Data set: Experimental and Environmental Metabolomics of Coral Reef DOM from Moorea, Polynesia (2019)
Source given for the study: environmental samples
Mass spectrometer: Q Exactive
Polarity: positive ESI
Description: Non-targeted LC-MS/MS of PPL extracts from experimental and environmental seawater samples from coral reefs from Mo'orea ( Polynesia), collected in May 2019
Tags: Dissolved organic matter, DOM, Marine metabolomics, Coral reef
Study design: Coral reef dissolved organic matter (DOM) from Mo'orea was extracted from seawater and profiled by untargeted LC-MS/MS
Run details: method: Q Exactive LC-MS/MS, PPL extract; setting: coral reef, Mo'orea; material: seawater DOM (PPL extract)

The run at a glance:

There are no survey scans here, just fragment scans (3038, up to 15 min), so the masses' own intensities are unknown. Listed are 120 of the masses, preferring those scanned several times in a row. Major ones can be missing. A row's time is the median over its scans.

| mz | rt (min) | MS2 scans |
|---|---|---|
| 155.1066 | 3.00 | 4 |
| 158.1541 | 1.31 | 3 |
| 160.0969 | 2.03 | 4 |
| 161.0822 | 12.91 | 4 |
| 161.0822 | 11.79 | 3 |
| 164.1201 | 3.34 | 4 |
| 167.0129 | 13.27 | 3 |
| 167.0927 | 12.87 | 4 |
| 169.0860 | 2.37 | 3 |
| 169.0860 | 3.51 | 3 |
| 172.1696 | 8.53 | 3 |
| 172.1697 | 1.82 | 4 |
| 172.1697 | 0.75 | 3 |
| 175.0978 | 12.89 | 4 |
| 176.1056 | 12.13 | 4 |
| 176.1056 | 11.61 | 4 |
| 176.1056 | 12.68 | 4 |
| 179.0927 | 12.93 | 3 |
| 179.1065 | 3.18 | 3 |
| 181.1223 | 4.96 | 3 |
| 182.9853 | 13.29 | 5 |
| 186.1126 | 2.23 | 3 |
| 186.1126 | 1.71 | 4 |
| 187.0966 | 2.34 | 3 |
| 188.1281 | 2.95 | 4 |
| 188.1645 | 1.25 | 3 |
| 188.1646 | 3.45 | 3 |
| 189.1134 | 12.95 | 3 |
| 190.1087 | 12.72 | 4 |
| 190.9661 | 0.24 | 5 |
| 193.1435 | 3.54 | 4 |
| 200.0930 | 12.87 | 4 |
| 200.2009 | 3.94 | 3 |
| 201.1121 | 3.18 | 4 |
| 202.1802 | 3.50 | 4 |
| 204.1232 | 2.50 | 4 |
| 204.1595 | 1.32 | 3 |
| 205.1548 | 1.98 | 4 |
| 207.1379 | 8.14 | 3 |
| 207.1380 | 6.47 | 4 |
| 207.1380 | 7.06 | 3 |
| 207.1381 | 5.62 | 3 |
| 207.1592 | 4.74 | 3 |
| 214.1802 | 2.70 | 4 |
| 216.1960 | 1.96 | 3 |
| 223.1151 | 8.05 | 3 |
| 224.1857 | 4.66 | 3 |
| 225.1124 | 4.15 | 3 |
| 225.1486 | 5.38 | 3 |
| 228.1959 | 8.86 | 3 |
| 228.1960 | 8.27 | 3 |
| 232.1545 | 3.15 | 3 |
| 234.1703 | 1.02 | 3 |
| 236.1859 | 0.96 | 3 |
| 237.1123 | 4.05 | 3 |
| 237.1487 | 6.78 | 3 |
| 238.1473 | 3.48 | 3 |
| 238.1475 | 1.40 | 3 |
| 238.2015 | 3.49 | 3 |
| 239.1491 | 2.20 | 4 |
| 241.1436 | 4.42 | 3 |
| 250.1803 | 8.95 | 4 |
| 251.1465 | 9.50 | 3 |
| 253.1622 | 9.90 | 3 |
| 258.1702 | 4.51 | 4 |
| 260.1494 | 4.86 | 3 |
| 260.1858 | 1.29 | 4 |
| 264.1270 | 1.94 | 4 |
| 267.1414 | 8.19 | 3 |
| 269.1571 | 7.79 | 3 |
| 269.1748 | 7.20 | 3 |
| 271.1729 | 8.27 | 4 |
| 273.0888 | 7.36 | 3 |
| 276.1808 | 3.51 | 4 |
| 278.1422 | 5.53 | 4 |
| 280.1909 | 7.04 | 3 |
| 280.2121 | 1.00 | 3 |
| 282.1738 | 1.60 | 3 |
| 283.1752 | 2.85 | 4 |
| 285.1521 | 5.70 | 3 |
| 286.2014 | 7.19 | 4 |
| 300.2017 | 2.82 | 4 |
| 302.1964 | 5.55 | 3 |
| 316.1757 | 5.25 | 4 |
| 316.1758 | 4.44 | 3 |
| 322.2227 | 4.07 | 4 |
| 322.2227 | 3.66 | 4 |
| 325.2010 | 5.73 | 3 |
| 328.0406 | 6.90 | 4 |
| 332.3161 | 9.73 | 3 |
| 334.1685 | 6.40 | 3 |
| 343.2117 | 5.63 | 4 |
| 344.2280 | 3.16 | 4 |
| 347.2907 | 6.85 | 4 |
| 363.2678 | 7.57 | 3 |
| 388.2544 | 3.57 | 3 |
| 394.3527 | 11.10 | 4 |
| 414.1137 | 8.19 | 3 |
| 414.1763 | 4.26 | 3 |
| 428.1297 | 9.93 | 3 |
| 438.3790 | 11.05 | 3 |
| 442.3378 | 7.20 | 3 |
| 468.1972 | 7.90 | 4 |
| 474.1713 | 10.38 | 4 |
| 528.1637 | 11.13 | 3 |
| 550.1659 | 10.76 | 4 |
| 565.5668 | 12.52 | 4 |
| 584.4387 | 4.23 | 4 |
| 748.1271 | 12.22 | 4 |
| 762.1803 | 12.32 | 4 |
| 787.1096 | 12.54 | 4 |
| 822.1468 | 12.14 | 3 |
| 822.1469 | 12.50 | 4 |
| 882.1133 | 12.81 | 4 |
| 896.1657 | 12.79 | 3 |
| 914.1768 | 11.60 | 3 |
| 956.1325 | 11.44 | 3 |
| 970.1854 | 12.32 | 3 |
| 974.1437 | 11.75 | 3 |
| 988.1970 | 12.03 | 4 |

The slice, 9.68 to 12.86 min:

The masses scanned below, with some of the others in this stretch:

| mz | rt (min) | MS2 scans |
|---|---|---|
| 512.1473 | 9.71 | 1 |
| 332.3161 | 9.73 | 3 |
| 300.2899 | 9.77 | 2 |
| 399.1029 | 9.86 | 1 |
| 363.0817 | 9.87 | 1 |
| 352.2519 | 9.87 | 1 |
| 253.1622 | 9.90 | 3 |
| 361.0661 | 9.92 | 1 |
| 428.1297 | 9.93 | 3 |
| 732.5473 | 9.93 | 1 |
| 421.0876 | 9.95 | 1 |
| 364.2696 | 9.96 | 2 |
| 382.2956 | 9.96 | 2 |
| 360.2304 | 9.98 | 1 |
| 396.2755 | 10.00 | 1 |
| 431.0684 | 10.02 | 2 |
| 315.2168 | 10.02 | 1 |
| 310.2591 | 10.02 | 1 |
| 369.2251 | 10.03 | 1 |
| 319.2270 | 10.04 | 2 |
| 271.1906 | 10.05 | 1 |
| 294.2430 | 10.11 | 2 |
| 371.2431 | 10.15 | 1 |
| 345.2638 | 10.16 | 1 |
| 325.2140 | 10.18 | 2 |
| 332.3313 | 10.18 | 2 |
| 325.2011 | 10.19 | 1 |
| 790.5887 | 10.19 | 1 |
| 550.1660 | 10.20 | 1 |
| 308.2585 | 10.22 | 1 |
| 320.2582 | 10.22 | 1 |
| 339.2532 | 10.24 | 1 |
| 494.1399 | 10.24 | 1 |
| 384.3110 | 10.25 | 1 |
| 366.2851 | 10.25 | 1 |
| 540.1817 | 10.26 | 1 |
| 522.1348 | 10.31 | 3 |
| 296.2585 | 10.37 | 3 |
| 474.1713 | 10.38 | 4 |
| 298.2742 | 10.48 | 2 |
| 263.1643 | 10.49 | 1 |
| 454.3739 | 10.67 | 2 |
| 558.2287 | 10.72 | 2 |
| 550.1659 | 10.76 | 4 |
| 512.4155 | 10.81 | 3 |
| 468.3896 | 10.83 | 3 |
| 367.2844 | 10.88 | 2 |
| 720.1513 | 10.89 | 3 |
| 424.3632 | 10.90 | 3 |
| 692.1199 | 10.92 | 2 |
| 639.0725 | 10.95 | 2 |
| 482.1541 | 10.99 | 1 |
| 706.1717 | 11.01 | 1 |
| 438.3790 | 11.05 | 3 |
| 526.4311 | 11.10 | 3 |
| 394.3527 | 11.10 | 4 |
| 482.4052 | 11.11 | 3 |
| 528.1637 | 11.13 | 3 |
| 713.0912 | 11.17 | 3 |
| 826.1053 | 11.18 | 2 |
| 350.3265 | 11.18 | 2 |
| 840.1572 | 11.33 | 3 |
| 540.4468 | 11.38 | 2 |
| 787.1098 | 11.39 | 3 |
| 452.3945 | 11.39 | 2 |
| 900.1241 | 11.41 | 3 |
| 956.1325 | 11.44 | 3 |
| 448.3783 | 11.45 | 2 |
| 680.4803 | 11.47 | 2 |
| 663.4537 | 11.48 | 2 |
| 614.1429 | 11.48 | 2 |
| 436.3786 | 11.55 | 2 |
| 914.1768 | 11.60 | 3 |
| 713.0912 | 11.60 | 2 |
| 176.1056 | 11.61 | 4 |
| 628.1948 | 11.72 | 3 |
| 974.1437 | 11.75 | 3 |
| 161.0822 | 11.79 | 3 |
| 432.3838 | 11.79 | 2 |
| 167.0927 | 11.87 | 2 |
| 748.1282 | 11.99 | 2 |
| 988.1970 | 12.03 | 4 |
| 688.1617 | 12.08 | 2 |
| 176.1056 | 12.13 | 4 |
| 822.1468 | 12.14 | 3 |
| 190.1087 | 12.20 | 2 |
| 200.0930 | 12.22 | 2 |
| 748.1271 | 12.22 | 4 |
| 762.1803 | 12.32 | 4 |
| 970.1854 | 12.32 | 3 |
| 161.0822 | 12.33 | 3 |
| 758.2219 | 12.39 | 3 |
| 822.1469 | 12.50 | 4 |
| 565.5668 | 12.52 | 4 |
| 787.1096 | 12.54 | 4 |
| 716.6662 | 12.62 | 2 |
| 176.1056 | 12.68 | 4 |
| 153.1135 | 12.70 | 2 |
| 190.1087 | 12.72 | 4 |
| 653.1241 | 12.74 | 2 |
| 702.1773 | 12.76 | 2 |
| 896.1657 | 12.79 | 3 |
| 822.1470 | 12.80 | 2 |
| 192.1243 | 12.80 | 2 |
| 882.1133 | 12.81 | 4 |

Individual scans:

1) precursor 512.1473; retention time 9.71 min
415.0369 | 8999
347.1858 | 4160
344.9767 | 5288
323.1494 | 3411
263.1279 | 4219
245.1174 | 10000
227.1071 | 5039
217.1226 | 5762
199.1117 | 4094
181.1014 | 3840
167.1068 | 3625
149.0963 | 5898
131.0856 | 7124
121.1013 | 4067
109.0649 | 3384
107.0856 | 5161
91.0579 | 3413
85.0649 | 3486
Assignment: By mass alone: 167.1068 C10H15O2+, 149.0963 C10H13O+, 131.0856 C10H11+, 109.0649 C7H9O+, 107.0856 C8H11+, 85.0649 C5H9O+. Tentative formulas, best first: C26H27NO8P+ 0.12. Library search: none.

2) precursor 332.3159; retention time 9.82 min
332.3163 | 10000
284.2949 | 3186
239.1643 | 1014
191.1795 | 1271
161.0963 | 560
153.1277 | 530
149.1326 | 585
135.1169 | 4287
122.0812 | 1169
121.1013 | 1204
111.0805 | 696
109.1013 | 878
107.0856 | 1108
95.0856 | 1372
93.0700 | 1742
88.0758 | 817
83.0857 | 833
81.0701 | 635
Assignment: Ion formula probably C19H42NO3+. A better scan would help confirm this. Confidence 0.68.
Fragment ions: m/z 81.0701 C6H9+ | m/z 83.0857 C6H11+ | m/z 88.0758 C4H10NO+ | m/z 93.0700 C7H9+ | m/z 95.0856 C7H11+ | m/z 107.0856 C8H11+ | m/z 109.1013 C8H13+ | m/z 111.0805 C7H11O+ | m/z 122.0812 C4H12NO3+ | m/z 135.1169 C10H15+ | m/z 149.1326 C11H17+ | m/z 153.1277 C10H17O+ | m/z 284.2949 C18H38NO+ | m/z 332.3163 precursor

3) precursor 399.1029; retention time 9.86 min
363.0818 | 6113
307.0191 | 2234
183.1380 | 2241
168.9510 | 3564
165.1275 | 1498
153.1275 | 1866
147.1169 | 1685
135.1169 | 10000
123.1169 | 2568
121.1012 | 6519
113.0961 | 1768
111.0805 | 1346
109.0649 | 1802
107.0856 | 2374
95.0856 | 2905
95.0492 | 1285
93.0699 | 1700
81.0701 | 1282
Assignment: Mass differences fit 2 H2O to 363.0818. Tentative formulas, best first: C16H19N2O10+ 0.50; C23H20NaO3S+ 0.13. If right, neutral C16H18N2O10, [M+H]+. Under C16H19N2O10+: assigned ions: 363.0818 C16H15N2O8+, 147.1169 C11H15+, 135.1169 C10H15+, 123.1169 C9H15+, 113.0961 C7H13O+, 111.0805 C7H11O+, 109.0649 C7H9O+, 107.0856 C8H11+, 95.0856 C7H11+, 95.0492 C6H7O+, 93.0699 C7H9+, 81.0701 C6H9+. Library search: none.

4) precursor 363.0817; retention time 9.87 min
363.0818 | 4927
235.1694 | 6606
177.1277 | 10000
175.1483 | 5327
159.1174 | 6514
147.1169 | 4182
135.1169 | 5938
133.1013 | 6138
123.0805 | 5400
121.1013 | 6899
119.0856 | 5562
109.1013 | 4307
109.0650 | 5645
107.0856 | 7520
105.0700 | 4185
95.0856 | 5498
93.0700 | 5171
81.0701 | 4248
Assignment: By mass alone: 159.1174 C12H15+, 147.1169 C11H15+, 135.1169 C10H15+, 119.0856 C9H11+, 109.1013 C8H13+, 109.0650 C7H9O+, 107.0856 C8H11+, 105.0700 C8H9+, 95.0856 C7H11+, 93.0700 C7H9+, 81.0701 C6H9+. Tentative formulas, best first: C16H20BrN4O+ 0.16. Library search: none.

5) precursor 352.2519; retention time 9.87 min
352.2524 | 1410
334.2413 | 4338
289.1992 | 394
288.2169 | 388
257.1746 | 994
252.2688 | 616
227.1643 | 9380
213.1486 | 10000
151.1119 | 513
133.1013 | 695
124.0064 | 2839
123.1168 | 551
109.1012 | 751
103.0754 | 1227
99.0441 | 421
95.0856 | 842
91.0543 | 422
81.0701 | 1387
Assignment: Ion C17H38NO4S+, likely [M+H]+ of C17H37NO4S; structure open. Some main peaks are unassigned, so the spectrum may be mixed.

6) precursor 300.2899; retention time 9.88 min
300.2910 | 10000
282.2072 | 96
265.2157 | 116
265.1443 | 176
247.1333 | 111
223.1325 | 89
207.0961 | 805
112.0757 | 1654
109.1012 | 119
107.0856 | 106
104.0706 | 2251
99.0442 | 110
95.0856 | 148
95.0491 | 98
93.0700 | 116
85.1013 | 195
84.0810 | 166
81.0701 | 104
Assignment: Ion C18H38NO2+, likely [M+H]+ of C18H37NO2; structure open. Confidence 0.83.
Fragment ions: m/z 81.0701 C6H9+ | m/z 84.0810 C5H10N+ | m/z 85.1013 C6H13+ | m/z 93.0700 C7H9+ | m/z 95.0491 C6H7O+ | m/z 95.0856 C7H11+ | m/z 99.0442 C5H7O2+ | m/z 104.0706 C4H10NO2+ | m/z 107.0856 C8H11+ | m/z 109.1012 C8H13+ | m/z 112.0757 C6H10NO+ | m/z 300.2910 precursor

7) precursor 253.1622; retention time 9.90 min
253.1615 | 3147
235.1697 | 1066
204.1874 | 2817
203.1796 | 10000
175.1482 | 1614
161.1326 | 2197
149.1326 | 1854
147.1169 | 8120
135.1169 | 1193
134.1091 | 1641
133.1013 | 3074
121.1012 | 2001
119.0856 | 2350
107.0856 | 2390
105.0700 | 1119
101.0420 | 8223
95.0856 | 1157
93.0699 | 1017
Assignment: Ion formula probably C15H25OS+. Confidence 0.75.
Fragment ions: m/z 93.0699 C7H9+ | m/z 95.0856 C7H11+ | m/z 101.0420 C5H9S+ | m/z 105.0700 C8H9+ | m/z 107.0856 C8H11+ | m/z 119.0856 C9H11+ | m/z 134.1091 C10H14+• | m/z 135.1169 C10H15+ | m/z 147.1169 C11H15+ | m/z 149.1326 C11H17+ | m/z 161.1326 C12H17+ | m/z 175.1482 C13H19+ | m/z 203.1796 C15H23+ | m/z 204.1874 C15H24+• | m/z 253.1615 precursor

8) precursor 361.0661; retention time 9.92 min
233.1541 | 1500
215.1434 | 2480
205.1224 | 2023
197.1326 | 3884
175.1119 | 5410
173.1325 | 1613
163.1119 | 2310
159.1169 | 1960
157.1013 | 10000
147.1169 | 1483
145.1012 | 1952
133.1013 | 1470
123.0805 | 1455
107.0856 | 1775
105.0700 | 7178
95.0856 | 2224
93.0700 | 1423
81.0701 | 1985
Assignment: By mass alone: 159.1169 C12H15+, 157.1013 C12H13+, 147.1169 C11H15+, 145.1012 C11H13+, 107.0856 C8H11+, 105.0700 C8H9+, 95.0856 C7H11+, 93.0700 C7H9+, 81.0701 C6H9+. Tentative formulas, best first: C16H18BrN4O+ 0.32; C19H18ClO3S+ 0.23. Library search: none.

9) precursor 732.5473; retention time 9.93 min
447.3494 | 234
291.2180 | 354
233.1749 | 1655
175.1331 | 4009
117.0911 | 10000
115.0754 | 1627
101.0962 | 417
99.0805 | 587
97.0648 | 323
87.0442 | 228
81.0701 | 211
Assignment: [M+NH4]+ of C36H74O13; best candidate, uncertain: PPG (12), CC(O)COC(C)COC(C)COC(C)COC(C)COC(C)COC(C)COC(C)COC(C)COC(C)COC(C)COC(C)CO. Confidence 0.68. Likely class: Organooxygen compounds.
Fragment ions: m/z 99.0805 C6H11O+ | m/z 101.0962 C6H13O+ | m/z 115.0754 C6H11O2+ | m/z 117.0911 C6H13O2+ | m/z 175.1331 C9H19O3+ | m/z 233.1749 C12H25O4+
Chance of each structure for C36H74O13 [M+NH4]+: 68% PPG (12), CC(O)COC(C)COC(C)COC(C)COC(C)COC(C)COC(C)COC(C)COC(C)COC(C)COC(C)COC(C)CO | 5% OCCCOCCCOCCCOCCCOCCCOCCCOCCCOCCCOCCCOCCCOCCCOCCCO | 27% none of these

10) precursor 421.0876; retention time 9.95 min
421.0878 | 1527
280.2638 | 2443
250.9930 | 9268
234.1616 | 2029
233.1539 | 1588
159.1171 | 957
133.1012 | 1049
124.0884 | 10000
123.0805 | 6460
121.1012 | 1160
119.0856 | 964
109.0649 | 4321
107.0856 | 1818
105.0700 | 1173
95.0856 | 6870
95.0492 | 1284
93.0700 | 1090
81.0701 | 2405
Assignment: Tentative formulas, best first: C18H17N2O10+ 0.65. If right, neutral C18H16N2O10, [M+H]+. Under C18H17N2O10+: assigned product ions: 119.0856 C9H11+, 109.0649 C7H9O+, 107.0856 C8H11+, 105.0700 C8H9+, 95.0856 C7H11+, 95.0492 C6H7O+, 93.0700 C7H9+, 81.0701 C6H9+. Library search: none.

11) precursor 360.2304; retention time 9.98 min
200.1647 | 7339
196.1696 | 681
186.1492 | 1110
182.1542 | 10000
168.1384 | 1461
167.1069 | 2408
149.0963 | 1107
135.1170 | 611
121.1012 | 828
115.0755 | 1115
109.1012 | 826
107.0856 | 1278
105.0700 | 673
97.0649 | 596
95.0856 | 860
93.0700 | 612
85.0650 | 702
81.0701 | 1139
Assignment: By mass alone: 168.1384 C10H18NO+, 167.1069 C10H15O2+, 149.0963 C10H13O+, 135.1170 C10H15+, 115.0755 C6H11O2+, 109.1012 C8H13+, 107.0856 C8H11+, 105.0700 C8H9+, 97.0649 C6H9O+, 95.0856 C7H11+, 93.0700 C7H9+, 85.0650 C5H9O+, 81.0701 C6H9+. Tentative formulas, best first: C18H35NO4P+ 0.20. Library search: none.

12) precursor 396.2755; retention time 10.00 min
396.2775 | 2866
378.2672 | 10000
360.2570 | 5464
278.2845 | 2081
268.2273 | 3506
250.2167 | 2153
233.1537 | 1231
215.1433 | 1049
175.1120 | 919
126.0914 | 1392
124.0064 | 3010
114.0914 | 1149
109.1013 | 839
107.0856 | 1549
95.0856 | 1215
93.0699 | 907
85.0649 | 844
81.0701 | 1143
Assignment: Ion formula probably C22H38NO5+. A better scan would help confirm this.

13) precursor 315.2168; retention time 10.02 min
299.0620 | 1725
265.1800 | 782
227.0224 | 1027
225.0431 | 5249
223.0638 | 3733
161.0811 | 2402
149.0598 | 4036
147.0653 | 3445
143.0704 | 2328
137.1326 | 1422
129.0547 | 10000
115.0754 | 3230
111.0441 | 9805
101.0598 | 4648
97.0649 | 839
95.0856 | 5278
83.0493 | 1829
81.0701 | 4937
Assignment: Ion C17H31O5+, likely [M+H]+ of C17H30O5; structure open. Confidence 0.87.
Fragment ions: m/z 81.0701 C6H9+ | m/z 83.0493 C5H7O+ | m/z 95.0856 C7H11+ | m/z 97.0649 C6H9O+ | m/z 101.0598 C5H9O2+ | m/z 111.0441 C6H7O2+ | m/z 115.0754 C6H11O2+ | m/z 129.0547 C6H9O3+ | m/z 137.1326 C10H17+ | m/z 143.0704 C7H11O3+ | m/z 147.0653 C6H11O4+ | m/z 149.0598 C9H9O2+ | m/z 161.0811 C7H13O4+ | m/z 265.1800 C16H25O3+

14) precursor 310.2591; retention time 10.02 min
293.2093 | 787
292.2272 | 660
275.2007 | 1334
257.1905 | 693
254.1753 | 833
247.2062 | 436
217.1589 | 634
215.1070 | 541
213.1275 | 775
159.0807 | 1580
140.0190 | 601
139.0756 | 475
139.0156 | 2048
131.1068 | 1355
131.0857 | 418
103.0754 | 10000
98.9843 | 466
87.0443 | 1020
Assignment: By mass alone: 103.0754 C5H11O2+, 87.0443 C4H7O2+. Formula: undetermined. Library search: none.

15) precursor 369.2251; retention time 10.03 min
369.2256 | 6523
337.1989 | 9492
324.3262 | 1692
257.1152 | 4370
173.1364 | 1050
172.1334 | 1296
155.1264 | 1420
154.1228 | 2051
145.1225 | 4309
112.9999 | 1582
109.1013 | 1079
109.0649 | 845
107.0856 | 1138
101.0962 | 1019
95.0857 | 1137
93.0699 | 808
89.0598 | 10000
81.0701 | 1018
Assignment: Ion formula probably C18H34NaO6+. A better scan would help confirm this. Confidence 0.72.
Fragment ions: m/z 81.0701 C6H9+ | m/z 89.0598 C4H9O2+ | m/z 93.0699 C7H9+ | m/z 95.0857 C7H11+ | m/z 101.0962 C6H13O+ | m/z 107.0856 C8H11+ | m/z 109.0649 C7H9O+ | m/z 109.1013 C8H13+ | m/z 145.1225 C8H17O2+ | m/z 337.1989 C17H30NaO5+ | m/z 369.2256 precursor

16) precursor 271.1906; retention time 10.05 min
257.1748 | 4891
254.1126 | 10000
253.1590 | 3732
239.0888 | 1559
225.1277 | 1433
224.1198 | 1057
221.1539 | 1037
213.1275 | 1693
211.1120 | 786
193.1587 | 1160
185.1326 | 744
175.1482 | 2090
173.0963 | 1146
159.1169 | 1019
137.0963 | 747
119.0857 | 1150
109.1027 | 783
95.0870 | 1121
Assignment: Ion formula C15H27O4+; adduct and structure open. A better scan would help confirm this.

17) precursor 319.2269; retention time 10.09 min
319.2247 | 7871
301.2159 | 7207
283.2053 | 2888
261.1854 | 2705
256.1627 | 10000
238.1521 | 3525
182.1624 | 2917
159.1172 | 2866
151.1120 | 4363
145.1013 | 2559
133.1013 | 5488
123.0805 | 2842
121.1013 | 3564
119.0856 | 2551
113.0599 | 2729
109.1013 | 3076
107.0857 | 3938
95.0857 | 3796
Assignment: Mass differences fit H2O to 301.2159, 2 H2O to 283.2053. By mass alone: 159.1172 C12H15+, 151.1120 C10H15O+, 145.1013 C11H13+, 119.0856 C9H11+, 113.0599 C6H9O2+, 109.1013 C8H13+, 107.0857 C8H11+, 95.0857 C7H11+. Formula: undetermined. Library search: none.

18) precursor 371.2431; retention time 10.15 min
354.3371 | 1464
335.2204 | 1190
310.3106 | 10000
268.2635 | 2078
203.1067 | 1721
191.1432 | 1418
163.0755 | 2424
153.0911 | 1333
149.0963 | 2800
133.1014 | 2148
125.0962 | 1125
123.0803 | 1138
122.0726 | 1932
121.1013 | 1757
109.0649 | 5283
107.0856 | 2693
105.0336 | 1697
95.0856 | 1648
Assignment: Ion C20H35O6+, likely [M+H]+ of C20H34O6; structure open. Confidence 0.82.
Fragment ions: m/z 95.0856 C7H11+ | m/z 105.0336 C7H5O+ | m/z 107.0856 C8H11+ | m/z 109.0649 C7H9O+ | m/z 122.0726 C8H10O+• | m/z 125.0962 C8H13O+ | m/z 149.0963 C10H13O+ | m/z 153.0911 C9H13O2+ | m/z 163.0755 C10H11O2+ | m/z 191.1432 C13H19O+ | m/z 203.1067 C13H15O2+

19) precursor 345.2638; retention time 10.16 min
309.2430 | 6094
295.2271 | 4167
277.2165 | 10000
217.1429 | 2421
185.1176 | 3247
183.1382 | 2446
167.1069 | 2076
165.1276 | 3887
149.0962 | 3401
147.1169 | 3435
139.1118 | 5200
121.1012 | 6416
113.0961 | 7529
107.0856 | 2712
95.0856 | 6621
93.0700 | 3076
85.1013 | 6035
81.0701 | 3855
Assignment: A weak lead: FA 18:1;O3 methyl ester, C19H36O5, [M+H]+. Confidence 0.54.
Fragment ions: m/z 81.0701 C6H9+ | m/z 85.1013 C6H13+ | m/z 93.0700 C7H9+ | m/z 95.0856 C7H11+ | m/z 107.0856 C8H11+ | m/z 113.0961 C7H13O+ | m/z 139.1118 C9H15O+ | m/z 147.1169 C11H15+ | m/z 149.0962 C10H13O+ | m/z 165.1276 C11H17O+ | m/z 167.1069 C10H15O2+ | m/z 183.1382 C11H19O2+ | m/z 185.1176 C10H17O3+ | m/z 217.1429 C11H21O4+ | m/z 277.2165 C18H29O2+ | m/z 295.2271 C18H31O3+ | m/z 309.2430 C19H33O3+

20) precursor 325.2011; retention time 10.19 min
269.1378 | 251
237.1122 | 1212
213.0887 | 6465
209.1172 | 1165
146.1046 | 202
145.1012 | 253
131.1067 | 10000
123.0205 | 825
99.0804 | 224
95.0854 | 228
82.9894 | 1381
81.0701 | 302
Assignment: Ion C18H29O5+, likely [M+H]+ of C18H28O5; structure open. A better scan would help confirm this. Confidence 0.84.
Fragment ions: m/z 131.1067 C7H15O2+ | m/z 209.1172 C12H17O3+ | m/z 237.1122 C13H17O4+

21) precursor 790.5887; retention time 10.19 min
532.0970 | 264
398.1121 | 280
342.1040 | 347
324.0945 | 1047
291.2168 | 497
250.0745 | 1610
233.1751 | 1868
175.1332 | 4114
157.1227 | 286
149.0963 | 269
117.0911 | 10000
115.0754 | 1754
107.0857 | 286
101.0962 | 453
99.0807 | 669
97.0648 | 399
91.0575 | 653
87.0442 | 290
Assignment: [M+NH4]+ of C39H80O14, probably CC(O)COC(C)COC(C)COC(C)COC(C)COC(C)COC(C)COC(C)COC(C)COC(C)COC(C)COC(C)COC(C)CO. Confidence 0.73. Likely class: Organooxygen compounds.
Fragment ions: m/z 99.0807 C6H11O+ | m/z 101.0962 C6H13O+ | m/z 115.0754 C6H11O2+ | m/z 117.0911 C6H13O2+ | m/z 175.1332 C9H19O3+ | m/z 233.1751 C12H25O4+ | m/z 291.2168 C15H31O5+
Chance of each structure for C39H80O14 [M+NH4]+: 73% CC(O)COC(C)COC(C)COC(C)COC(C)COC(C)COC(C)COC(C)COC(C)COC(C)COC(C)COC(C)COC(C)CO | 27% none of these

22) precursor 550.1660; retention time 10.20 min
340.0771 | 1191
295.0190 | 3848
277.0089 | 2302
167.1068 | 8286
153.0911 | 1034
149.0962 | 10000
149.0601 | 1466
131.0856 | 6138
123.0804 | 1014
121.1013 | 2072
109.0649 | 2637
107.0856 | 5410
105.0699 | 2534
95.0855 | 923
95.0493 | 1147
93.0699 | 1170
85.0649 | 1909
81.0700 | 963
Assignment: By mass alone: 167.1068 C10H15O2+, 153.0911 C9H13O2+, 149.0962 C10H13O+, 131.0856 C10H11+, 109.0649 C7H9O+, 107.0856 C8H11+, 105.0699 C8H9+, 95.0855 C7H11+, 95.0493 C6H7O+, 93.0699 C7H9+, 85.0649 C5H9O+, 81.0700 C6H9+. Formula: undetermined. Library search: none.

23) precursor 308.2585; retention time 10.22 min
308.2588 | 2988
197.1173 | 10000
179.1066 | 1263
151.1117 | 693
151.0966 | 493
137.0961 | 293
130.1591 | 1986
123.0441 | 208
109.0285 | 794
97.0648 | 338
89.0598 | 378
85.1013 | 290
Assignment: Ion formula probably C19H34NO2+. A better scan would help confirm this. Some main peaks are unassigned, so the spectrum may be mixed.

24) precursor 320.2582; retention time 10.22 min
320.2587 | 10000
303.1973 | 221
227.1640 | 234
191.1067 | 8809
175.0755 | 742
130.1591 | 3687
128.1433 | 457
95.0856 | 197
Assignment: Ion formula probably C20H34NO2+. A better scan would help confirm this. Confidence 0.70.
Fragment ions: m/z 128.1433 C8H18N+ | m/z 130.1591 C8H20N+ | m/z 175.0755 C11H11O2+ | m/z 191.1067 C12H15O2+ | m/z 320.2587 precursor

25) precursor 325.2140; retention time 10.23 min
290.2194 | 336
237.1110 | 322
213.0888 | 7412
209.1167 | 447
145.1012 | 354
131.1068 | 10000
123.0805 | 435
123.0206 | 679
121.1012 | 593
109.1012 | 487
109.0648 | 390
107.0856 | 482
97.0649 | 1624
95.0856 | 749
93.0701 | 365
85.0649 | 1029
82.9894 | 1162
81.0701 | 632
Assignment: Ion formula probably C15H34O5P+. Confidence 0.78.
Fragment ions: m/z 81.0701 C6H9+ | m/z 82.9894 H4O3P+ | m/z 85.0649 C5H9O+ | m/z 95.0856 C7H11+ | m/z 97.0649 C6H9O+ | m/z 107.0856 C8H11+ | m/z 109.1012 C8H13+ | m/z 123.0206 C3H8O3P+ | m/z 131.1068 C7H15O2+ | m/z 213.0888 C7H18O5P+

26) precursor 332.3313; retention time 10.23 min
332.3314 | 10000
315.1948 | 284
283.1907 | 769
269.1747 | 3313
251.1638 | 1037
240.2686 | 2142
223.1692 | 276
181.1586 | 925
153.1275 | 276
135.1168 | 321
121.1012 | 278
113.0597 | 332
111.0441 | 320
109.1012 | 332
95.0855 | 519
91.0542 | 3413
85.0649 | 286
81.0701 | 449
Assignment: [M]+ of C23H42N; probably Benzyl-dimethyl-tetradecylammonium, CCCCCCCCCCCCCC[N+](C)(C)Cc1ccccc1 or a near isomer. Confidence 0.84.
Fragment ions: m/z 81.0701 C6H9+ | m/z 91.0542 C7H7+ | m/z 95.0855 C7H11+ | m/z 109.1012 C8H13+ | m/z 135.1168 C10H15+ | m/z 240.2686 C16H34N+ | m/z 332.3314 precursor
Chance of each structure for C23H42N [M]+: 18% Benzyl-dimethyl-tetradecylammonium, CCCCCCCCCCCCCC[N+](C)(C)Cc1ccccc1 | 82% none of these

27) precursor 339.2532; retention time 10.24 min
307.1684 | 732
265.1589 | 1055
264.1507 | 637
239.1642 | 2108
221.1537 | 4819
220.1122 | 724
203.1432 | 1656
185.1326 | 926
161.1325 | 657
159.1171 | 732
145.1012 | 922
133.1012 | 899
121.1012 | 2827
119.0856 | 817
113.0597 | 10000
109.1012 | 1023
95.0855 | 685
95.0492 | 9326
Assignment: Ion C20H35O4+, likely [M+H]+ of C20H34O4; structure open. Confidence 0.87.
Fragment ions: m/z 95.0492 C6H7O+ | m/z 95.0855 C7H11+ | m/z 109.1012 C8H13+ | m/z 113.0597 C6H9O2+ | m/z 119.0856 C9H11+ | m/z 145.1012 C11H13+ | m/z 159.1171 C12H15+ | m/z 161.1325 C12H17+ | m/z 185.1326 C14H17+ | m/z 221.1537 C14H21O2+ | m/z 239.1642 C14H23O3+

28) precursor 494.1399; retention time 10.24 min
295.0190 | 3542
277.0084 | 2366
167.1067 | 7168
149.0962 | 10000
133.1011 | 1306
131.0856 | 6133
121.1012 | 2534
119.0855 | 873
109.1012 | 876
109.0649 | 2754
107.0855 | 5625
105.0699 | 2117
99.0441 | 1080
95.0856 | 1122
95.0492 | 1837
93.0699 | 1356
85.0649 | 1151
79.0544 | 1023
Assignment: By mass alone: 167.1067 C10H15O2+, 149.0962 C10H13O+, 131.0856 C10H11+, 119.0855 C9H11+, 109.1012 C8H13+, 109.0649 C7H9O+, 107.0855 C8H11+, 105.0699 C8H9+, 99.0441 C5H7O2+, 95.0856 C7H11+, 95.0492 C6H7O+, 93.0699 C7H9+, 85.0649 C5H9O+, 79.0544 C6H7+. Formula: undetermined. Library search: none.

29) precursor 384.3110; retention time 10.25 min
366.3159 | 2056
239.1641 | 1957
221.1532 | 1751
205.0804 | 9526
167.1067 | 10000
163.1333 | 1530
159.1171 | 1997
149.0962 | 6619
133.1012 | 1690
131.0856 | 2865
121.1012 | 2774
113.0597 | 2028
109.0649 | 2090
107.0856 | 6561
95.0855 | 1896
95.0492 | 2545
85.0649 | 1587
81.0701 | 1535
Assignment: Ion formula probably C22H42NO4+. Confidence 0.64.
Fragment ions: m/z 81.0701 C6H9+ | m/z 85.0649 C5H9O+ | m/z 95.0492 C6H7O+ | m/z 95.0855 C7H11+ | m/z 107.0856 C8H11+ | m/z 109.0649 C7H9O+ | m/z 113.0597 C6H9O2+ | m/z 131.0856 C10H11+ | m/z 149.0962 C10H13O+ | m/z 159.1171 C12H15+ | m/z 163.1333 C8H19O3+ | m/z 167.1067 C10H15O2+ | m/z 239.1641 C14H23O3+

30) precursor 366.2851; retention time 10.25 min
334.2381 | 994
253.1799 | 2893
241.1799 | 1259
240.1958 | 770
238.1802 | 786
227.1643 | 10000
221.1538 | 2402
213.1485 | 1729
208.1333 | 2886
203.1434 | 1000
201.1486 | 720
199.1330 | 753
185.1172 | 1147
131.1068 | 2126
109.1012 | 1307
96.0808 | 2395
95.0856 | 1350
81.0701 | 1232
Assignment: Ion formula probably C18H40NO6+. A better scan would help confirm this.

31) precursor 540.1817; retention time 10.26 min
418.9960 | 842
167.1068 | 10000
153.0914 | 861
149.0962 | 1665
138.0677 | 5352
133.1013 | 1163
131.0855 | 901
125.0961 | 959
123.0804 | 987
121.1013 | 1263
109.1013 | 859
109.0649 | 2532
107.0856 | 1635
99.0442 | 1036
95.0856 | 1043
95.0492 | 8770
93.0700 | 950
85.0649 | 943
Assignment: By mass alone: 167.1068 C10H15O2+, 153.0914 C9H13O2+, 149.0962 C10H13O+, 131.0855 C10H11+, 125.0961 C8H13O+, 109.1013 C8H13+, 109.0649 C7H9O+, 107.0856 C8H11+, 99.0442 C5H7O2+, 95.0856 C7H11+, 95.0492 C6H7O+, 93.0700 C7H9+, 85.0649 C5H9O+. Tentative formulas, best first: C35H26NO5+ 0.17. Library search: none.

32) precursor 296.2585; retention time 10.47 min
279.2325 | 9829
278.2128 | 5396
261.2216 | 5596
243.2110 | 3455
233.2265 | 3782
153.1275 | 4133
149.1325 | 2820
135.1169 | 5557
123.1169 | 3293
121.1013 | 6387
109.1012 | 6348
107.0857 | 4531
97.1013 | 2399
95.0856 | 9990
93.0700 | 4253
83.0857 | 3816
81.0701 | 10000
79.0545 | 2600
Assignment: Ion formula C18H34NO2+; adduct and structure open. Confidence 0.99.
Fragment ions: m/z 79.0545 C6H7+ | m/z 81.0701 C6H9+ | m/z 83.0857 C6H11+ | m/z 93.0700 C7H9+ | m/z 95.0856 C7H11+ | m/z 97.1013 C7H13+ | m/z 107.0857 C8H11+ | m/z 109.1012 C8H13+ | m/z 123.1169 C9H15+ | m/z 135.1169 C10H15+ | m/z 149.1325 C11H17+ | m/z 153.1275 C10H17O+ | m/z 233.2265 C17H29+ | m/z 243.2110 C18H27+ | m/z 261.2216 C18H29O+ | m/z 279.2325 C18H31O2+

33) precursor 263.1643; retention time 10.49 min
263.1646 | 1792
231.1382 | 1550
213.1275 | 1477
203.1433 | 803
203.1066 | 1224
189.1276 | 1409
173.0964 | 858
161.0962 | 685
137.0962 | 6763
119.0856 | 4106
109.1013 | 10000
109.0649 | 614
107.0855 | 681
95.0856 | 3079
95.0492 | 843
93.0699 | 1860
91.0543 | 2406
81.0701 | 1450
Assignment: Ion formula C16H23O3+; adduct and structure open. Confidence 1.00.
Fragment ions: m/z 81.0701 C6H9+ | m/z 91.0543 C7H7+ | m/z 93.0699 C7H9+ | m/z 95.0492 C6H7O+ | m/z 95.0856 C7H11+ | m/z 107.0855 C8H11+ | m/z 109.0649 C7H9O+ | m/z 109.1013 C8H13+ | m/z 119.0856 C9H11+ | m/z 137.0962 C9H13O+ | m/z 161.0962 C11H13O+ | m/z 173.0964 C12H13O+ | m/z 189.1276 C13H17O+ | m/z 203.1066 C13H15O2+ | m/z 203.1433 C14H19O+ | m/z 213.1275 C15H17O+ | m/z 231.1382 C15H19O2+ | m/z 263.1646 precursor

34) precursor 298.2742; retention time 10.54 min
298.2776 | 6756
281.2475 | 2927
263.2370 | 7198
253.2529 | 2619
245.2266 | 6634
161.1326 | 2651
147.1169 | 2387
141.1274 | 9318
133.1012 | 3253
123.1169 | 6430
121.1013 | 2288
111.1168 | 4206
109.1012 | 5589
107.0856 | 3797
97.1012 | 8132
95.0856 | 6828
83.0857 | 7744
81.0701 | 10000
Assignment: Ion formula C18H36NO2+; adduct and structure open. Confidence 1.00. Likely class: Fatty Acyls.
Fragment ions: m/z 81.0701 C6H9+ | m/z 83.0857 C6H11+ | m/z 95.0856 C7H11+ | m/z 97.1012 C7H13+ | m/z 107.0856 C8H11+ | m/z 109.1012 C8H13+ | m/z 111.1168 C8H15+ | m/z 123.1169 C9H15+ | m/z 141.1274 C9H17O+ | m/z 147.1169 C11H15+ | m/z 161.1326 C12H17+ | m/z 245.2266 C18H29+ | m/z 253.2529 C17H33O+ | m/z 263.2370 C18H31O+ | m/z 281.2475 C18H33O2+ | m/z 298.2776 precursor

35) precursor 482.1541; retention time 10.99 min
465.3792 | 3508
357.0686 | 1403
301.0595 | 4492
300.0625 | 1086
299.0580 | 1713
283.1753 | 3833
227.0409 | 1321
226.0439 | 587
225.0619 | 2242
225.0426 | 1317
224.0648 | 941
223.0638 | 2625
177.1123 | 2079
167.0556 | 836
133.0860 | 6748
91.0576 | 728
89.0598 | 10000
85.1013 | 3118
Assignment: By mass alone: 89.0598 C4H9O2+, 85.1013 C6H13+. Formula: undetermined. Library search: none.

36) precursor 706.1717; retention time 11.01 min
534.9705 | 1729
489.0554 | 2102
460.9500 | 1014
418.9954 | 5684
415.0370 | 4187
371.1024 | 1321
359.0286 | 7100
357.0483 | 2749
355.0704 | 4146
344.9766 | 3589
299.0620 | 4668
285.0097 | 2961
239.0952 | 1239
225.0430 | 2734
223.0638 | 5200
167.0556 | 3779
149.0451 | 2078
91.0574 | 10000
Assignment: Reads as siloxane background ion. Confidence 0.95.

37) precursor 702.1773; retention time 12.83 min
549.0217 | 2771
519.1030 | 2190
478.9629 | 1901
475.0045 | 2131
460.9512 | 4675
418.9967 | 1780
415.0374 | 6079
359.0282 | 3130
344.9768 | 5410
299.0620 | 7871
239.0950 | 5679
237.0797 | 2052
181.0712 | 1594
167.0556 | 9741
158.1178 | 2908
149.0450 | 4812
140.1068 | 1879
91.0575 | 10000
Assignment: Reads as siloxane background ion. Confidence 0.95.

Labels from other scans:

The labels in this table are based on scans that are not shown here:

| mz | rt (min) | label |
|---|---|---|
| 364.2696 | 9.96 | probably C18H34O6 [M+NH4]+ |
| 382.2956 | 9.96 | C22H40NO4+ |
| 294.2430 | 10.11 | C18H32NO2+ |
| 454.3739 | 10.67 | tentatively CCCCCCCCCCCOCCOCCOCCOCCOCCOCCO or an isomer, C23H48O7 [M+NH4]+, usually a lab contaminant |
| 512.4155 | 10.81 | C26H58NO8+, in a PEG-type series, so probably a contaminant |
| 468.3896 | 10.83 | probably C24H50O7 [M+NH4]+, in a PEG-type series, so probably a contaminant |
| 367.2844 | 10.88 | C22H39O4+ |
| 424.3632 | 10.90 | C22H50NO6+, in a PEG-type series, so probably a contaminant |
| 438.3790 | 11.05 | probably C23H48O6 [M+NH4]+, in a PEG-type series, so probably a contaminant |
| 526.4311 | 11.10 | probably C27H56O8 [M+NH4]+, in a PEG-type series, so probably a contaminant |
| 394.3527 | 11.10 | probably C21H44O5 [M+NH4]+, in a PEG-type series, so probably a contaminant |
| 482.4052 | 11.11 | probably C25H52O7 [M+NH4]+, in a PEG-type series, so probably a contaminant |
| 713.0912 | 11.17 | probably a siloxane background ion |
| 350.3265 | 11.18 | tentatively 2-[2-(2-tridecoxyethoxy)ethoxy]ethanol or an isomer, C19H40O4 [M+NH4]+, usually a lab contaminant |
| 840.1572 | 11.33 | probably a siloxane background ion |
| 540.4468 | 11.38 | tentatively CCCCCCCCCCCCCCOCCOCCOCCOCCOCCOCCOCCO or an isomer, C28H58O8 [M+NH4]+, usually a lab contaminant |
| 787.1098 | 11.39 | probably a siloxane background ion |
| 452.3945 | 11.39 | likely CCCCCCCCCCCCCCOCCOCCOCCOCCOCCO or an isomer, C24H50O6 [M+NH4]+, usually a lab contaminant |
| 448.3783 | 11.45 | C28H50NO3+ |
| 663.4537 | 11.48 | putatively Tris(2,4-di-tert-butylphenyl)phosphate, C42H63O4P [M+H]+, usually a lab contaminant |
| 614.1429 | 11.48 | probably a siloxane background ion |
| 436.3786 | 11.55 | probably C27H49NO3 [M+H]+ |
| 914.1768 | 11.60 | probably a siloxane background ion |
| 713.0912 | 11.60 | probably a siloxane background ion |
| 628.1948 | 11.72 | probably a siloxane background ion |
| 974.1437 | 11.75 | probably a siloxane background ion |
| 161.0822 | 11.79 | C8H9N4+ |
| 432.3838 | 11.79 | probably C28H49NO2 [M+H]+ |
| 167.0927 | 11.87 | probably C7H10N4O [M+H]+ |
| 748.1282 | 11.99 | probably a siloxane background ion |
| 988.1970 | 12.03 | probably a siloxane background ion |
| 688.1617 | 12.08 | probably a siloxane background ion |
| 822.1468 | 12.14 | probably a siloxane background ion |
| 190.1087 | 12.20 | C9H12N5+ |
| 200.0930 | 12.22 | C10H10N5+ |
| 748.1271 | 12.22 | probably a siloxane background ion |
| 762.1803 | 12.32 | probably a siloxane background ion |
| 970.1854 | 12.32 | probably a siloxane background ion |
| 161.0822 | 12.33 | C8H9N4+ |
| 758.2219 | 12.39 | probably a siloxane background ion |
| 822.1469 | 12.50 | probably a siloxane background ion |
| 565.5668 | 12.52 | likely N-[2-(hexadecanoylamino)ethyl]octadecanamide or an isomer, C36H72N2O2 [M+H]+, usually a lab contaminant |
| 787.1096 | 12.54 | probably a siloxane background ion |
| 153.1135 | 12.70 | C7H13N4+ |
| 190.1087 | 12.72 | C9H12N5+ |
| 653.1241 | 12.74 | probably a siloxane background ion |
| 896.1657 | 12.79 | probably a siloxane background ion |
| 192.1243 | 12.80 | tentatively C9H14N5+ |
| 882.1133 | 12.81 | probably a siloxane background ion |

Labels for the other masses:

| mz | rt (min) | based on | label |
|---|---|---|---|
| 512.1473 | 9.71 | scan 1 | not assigned |
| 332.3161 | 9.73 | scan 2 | tentatively C19H42NO3+ |
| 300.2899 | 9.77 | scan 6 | probably C18H37NO2 [M+H]+ |
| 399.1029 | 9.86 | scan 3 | not assigned |
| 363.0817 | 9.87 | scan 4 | not assigned |
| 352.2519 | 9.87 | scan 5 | probably C17H37NO4S [M+H]+ (the spectrum may be mixed) |
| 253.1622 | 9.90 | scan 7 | tentatively C15H25OS+ |
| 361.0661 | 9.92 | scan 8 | not assigned |
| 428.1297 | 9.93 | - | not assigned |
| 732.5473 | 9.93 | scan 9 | tentatively PPG (12), C36H74O13 [M+NH4]+, usually a lab contaminant |
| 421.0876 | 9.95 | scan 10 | not assigned |
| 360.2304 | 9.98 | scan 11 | not assigned |
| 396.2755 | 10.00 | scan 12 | tentatively C22H38NO5+ |
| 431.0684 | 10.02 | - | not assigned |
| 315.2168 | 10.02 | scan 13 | probably C17H30O5 [M+H]+ |
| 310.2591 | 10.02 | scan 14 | not assigned |
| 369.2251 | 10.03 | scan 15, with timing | probably [M+Na]+ of the molecule that gives 364.2696 (C18H34O6) |
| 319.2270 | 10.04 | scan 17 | not assigned |
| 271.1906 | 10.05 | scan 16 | probably C15H27O4+ |
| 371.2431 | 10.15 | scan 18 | probably C20H34O6 [M+H]+ |
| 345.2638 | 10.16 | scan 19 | tentatively FA 18:1;O3 methyl ester, C19H36O5 [M+H]+ |
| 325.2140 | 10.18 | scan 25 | tentatively C15H34O5P+ |
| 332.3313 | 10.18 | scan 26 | likely Benzyl-dimethyl-tetradecylammonium or an isomer, C23H42N [M]+, usually a lab contaminant |
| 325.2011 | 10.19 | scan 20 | probably C18H28O5 [M+H]+ |
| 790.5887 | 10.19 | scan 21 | likely CC(O)COC(C)COC(C)COC(C)COC(C)COC(C)COC(C)COC(C)COC(C)COC(C)COC(C)COC(C)COC(C)CO, C39H80O14 [M+NH4]+, usually a lab contaminant |
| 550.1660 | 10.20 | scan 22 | not assigned |
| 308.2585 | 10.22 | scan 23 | tentatively C19H34NO2+ (the spectrum may be mixed) |
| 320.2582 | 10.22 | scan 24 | tentatively C20H34NO2+ |
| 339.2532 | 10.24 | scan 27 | probably C20H34O4 [M+H]+ |
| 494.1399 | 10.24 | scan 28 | not assigned |
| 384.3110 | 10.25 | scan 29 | tentatively C22H42NO4+ |
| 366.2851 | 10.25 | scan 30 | tentatively C18H40NO6+ |
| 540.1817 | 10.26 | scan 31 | not assigned |
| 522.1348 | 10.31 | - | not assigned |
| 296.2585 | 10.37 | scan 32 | C18H34NO2+ |
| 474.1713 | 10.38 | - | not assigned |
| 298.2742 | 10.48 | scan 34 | C18H36NO2+ |
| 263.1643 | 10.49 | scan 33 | C16H23O3+ |
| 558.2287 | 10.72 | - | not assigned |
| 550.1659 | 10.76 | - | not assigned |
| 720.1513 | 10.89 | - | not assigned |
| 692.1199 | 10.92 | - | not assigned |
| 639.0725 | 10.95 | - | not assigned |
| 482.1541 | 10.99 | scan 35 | not assigned |
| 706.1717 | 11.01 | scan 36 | probably a siloxane background ion |
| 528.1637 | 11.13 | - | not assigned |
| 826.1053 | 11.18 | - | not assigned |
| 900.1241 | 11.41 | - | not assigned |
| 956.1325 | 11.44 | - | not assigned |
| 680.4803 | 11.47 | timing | probably [M+NH4]+ of the molecule that gives 663.4537 (putatively Tris(2,4-di-tert-butylphenyl)phosphate), usually a lab contaminant |
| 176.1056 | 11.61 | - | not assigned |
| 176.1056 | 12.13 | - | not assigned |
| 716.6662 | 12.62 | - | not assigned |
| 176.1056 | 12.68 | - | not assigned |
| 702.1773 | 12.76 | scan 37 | probably a siloxane background ion |
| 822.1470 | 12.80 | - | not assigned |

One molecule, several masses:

- At 9.96 min, 2 masses probably come from one molecule, C18H34O6: 364.2696 [M+NH4]+ and 369.2251 [M+Na]+.
- At 11.48 min, 2 masses probably come from one molecule, putatively Tris(2,4-di-tert-butylphenyl)phosphate (C42H63O4P), usually a lab contaminant: 663.4537 [M+H]+ and 680.4803 [M+NH4]+.